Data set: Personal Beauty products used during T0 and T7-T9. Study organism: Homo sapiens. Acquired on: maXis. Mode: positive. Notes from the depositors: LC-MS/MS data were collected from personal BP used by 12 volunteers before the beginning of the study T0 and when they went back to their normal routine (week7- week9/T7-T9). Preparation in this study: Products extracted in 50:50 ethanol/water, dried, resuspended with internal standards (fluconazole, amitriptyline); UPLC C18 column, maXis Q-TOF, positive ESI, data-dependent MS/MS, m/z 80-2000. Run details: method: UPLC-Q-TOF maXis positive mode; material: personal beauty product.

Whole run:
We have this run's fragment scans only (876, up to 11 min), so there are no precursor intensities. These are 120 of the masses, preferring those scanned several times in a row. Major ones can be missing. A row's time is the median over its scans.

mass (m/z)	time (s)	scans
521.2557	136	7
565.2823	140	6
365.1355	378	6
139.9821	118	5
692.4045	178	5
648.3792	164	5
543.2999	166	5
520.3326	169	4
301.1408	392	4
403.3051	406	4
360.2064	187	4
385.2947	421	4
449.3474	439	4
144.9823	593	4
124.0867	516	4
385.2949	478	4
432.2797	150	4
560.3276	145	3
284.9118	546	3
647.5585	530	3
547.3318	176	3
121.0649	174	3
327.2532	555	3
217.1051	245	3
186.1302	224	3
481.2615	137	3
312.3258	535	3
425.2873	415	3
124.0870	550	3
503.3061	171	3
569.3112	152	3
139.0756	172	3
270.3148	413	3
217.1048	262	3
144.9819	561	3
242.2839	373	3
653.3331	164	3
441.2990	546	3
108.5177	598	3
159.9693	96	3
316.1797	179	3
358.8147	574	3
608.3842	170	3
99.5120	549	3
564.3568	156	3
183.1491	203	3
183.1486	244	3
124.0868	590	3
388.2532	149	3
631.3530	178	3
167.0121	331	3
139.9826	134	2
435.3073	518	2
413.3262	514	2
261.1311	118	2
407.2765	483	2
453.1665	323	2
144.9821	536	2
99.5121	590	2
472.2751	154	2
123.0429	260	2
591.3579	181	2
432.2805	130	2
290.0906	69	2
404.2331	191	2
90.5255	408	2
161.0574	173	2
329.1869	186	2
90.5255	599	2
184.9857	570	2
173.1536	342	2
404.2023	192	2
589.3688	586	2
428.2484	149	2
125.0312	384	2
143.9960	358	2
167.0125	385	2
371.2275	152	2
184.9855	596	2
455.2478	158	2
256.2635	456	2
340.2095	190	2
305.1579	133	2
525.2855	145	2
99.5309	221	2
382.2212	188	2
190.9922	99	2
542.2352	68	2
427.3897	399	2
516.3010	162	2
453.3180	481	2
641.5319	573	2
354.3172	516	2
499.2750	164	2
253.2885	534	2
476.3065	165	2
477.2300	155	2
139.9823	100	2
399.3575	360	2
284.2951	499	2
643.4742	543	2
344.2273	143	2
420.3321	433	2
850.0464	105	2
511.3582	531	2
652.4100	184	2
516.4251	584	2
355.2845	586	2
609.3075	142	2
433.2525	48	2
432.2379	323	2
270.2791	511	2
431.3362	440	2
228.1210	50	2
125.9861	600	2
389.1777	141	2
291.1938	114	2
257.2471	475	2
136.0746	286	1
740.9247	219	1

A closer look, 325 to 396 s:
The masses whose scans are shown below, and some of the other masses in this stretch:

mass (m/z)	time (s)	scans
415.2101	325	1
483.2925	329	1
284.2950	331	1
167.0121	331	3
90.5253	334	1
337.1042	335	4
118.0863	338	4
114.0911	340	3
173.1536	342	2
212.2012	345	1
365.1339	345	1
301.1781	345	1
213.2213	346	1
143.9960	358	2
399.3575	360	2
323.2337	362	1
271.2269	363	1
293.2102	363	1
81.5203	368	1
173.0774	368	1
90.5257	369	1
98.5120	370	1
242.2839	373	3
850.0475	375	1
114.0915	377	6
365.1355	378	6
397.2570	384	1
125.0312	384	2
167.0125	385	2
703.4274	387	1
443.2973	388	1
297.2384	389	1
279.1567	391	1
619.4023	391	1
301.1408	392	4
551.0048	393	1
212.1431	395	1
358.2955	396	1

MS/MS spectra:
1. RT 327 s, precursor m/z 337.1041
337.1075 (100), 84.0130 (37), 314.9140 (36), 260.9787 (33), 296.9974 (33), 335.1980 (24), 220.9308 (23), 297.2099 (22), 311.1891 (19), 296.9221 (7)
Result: Tentative composition C18H18NaO5+. Another ion of the same compound would help confirm this. Much of the strong signal is not assigned to this ion.

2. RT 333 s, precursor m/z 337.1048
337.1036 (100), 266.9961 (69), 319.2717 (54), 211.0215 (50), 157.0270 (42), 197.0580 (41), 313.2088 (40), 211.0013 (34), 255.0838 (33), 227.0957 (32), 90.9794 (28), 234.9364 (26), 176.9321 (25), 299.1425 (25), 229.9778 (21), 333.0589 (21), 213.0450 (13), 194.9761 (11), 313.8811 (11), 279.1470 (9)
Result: The ion is C18H18NaO5+. Another ion of the same compound would help confirm this. Much of the strong signal is not assigned to this ion.

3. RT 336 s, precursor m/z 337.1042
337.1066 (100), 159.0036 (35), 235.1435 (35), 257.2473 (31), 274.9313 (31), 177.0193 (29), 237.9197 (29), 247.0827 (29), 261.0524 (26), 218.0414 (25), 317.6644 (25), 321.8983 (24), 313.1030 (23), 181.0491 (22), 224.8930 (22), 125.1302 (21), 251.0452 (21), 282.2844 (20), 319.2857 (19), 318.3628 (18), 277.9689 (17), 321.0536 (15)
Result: The ion is C18H18NaO5+. Another ion of the same compound would help confirm this. Much of the strong signal is not assigned to this ion.

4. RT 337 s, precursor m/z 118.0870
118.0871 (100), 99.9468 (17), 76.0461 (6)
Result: Tentative composition C5H12NO2+. A better scan would help confirm this.

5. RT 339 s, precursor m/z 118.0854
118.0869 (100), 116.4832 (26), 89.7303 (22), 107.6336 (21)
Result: Tentative composition C5H12NO2+. A better scan would help confirm this.

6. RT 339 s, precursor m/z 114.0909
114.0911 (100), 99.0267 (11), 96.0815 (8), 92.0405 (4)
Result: Tentative composition C6H12NO+.

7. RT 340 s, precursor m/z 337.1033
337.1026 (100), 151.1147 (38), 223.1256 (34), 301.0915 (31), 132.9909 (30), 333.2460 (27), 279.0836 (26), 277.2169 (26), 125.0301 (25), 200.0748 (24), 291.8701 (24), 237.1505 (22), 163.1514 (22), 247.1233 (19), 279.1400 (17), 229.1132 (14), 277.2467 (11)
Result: Tentative composition C18H18NaO5+. Another ion of the same compound would help confirm this. Much of the strong signal is not assigned to this ion.

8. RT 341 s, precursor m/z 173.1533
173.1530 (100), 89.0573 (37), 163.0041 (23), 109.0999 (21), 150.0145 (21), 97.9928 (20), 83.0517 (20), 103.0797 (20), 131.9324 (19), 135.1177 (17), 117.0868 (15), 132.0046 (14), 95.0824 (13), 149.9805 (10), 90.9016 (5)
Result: Tentative composition C10H21O2+.

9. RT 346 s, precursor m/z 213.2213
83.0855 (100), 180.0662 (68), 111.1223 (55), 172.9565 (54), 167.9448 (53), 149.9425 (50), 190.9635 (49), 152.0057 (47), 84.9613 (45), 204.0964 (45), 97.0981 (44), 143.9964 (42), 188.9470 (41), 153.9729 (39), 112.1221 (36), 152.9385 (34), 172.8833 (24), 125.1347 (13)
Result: The ion is C14H29O+. A better scan would help confirm this. Much of the strong signal is not assigned to this ion.

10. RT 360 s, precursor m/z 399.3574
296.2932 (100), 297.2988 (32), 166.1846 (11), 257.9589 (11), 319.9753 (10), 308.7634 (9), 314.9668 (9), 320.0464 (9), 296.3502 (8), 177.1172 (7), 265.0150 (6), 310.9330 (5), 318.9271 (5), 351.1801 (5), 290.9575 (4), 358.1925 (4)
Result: Tentative composition C23H47N2O3+. Estimated probability 0.61.
Possible structures for C23H46N2O3 [M+H]+ (probability): 0.39 pendecamaine, CCCCCCCCCCCCCCCC(=O)NCCC[N+](C)(C)CC(=O)[O-]; 0.61 other
Peak assignments: m/z 296.2932 C19H38NO+

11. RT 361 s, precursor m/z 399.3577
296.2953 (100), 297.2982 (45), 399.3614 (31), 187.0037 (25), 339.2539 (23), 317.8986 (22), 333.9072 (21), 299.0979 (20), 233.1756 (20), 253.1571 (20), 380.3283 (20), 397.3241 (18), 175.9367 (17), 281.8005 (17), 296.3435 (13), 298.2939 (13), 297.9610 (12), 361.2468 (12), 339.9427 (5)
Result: Tentative composition C23H47N2O3+. Much of the strong signal is not assigned to this ion.

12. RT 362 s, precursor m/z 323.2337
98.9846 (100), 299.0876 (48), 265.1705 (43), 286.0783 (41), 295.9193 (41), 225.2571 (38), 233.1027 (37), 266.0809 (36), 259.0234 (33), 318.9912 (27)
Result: Tentative composition C16H36O4P+. Much of the strong signal is not assigned to this ion.

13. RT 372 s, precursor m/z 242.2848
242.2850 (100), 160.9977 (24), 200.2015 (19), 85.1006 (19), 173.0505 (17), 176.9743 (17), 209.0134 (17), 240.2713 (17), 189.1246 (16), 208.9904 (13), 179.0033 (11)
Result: Tentative composition C16H36N+.

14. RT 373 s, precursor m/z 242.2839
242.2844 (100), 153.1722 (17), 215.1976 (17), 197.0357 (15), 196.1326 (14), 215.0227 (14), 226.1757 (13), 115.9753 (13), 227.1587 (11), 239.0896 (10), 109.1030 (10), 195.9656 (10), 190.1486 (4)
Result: Tentative composition C16H36N+. Much of the strong signal is not assigned to this ion.

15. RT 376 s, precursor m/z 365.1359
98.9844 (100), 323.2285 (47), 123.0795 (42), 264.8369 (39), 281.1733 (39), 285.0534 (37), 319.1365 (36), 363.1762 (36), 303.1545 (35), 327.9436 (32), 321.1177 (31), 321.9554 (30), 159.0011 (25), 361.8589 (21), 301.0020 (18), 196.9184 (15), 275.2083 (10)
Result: Tentative composition C20H22NaO5+. Another ion of the same compound would help confirm this. Much of the strong signal is not assigned to this ion.

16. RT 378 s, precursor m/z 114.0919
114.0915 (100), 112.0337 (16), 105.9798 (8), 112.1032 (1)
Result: Tentative composition C6H12NO+. A better scan would help confirm this.

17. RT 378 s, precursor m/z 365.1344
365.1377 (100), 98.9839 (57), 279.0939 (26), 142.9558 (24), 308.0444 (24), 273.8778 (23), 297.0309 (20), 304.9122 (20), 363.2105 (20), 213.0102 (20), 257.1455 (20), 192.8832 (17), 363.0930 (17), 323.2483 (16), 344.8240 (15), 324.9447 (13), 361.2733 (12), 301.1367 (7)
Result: Tentative composition C20H22NaO5+. Another ion of the same compound would help confirm this. Much of the strong signal is not assigned to this ion.

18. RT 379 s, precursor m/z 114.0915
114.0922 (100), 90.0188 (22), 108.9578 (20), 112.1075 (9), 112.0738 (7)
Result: Tentative composition C6H12NO+.

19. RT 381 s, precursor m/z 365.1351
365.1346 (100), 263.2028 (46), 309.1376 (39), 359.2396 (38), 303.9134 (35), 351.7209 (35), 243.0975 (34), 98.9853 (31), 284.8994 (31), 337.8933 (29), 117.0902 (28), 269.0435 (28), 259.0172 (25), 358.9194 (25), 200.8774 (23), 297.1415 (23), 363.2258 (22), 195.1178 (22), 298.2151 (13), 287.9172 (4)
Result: Tentative composition C20H22NaO5+. Another ion of the same compound would help confirm this. Much of the strong signal is not assigned to this ion.

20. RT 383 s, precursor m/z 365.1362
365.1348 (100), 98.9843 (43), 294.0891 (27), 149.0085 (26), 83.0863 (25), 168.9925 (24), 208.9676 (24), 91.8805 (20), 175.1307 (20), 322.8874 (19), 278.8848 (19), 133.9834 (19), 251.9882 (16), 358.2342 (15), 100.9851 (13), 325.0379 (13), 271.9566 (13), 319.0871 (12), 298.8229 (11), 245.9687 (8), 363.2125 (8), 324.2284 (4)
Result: Tentative composition C20H22NaO5+. Another ion of the same compound would help confirm this. Much of the strong signal is not assigned to this ion.

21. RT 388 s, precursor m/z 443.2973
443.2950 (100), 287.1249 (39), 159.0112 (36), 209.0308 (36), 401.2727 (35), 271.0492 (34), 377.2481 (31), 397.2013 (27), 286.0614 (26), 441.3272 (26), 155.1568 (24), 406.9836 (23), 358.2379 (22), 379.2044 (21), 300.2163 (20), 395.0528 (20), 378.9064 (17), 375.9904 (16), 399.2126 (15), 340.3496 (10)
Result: Tentative composition C22H44NaO7+. Another ion of the same compound would help confirm this. Much of the strong signal is not assigned to this ion.

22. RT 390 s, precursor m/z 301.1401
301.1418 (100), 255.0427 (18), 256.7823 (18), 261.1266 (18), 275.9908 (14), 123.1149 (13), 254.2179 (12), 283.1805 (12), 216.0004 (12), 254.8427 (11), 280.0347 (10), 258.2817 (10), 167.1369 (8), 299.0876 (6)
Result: The ion is C16H22NaO4+. Another ion of the same compound would help confirm this.

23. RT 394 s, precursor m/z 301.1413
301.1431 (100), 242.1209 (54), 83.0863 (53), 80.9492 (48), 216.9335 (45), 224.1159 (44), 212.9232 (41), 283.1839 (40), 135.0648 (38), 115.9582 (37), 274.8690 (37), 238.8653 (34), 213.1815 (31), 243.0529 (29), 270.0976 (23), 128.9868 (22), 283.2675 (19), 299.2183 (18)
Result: The ion is C16H22NaO4+. Another ion of the same compound would help confirm this. Much of the strong signal is not assigned to this ion.

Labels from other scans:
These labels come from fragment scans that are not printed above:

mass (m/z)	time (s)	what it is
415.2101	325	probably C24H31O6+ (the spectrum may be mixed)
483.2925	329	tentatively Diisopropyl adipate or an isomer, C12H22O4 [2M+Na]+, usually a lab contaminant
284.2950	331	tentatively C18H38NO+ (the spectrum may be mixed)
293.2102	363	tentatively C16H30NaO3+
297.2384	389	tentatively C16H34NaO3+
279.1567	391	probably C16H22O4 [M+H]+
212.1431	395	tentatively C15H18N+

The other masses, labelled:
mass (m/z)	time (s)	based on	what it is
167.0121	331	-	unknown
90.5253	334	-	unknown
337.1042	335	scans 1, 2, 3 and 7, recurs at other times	tentatively C18H18NaO5+ (the spectrum may be mixed) (perhaps background, or a peak's tail)
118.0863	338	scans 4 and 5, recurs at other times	tentatively C5H12NO2+ (perhaps background, or a peak's tail)
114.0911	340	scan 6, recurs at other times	tentatively C6H12NO+ (perhaps background, or a peak's tail)
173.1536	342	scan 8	tentatively C10H21O2+
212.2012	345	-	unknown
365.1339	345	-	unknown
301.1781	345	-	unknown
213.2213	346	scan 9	probably C14H29O+ (the spectrum may be mixed)
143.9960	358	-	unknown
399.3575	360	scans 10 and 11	tentatively C23H47N2O3+
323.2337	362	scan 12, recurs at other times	tentatively C16H36O4P+ (the spectrum may be mixed) (perhaps background, or a peak's tail)
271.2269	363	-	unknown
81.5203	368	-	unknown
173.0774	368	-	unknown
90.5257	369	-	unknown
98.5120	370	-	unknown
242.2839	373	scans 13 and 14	tentatively C16H36N+
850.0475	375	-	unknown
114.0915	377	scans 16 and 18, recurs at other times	tentatively C6H12NO+ (perhaps background, or a peak's tail)
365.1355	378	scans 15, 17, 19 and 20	tentatively C20H22NaO5+ (the spectrum may be mixed)
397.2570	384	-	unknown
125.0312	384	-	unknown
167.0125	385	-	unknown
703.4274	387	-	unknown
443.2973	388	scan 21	tentatively C22H44NaO7+ (the spectrum may be mixed)
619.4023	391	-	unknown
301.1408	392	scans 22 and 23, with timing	probably [M+Na]+ of the molecule that gives 279.1567 (C16H22O4)
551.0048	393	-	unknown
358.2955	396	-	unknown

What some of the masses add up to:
- At 391 s, 2 masses probably come from one molecule, C16H22O4: 279.1567 [M+H]+ and 301.1408 [M+Na]+.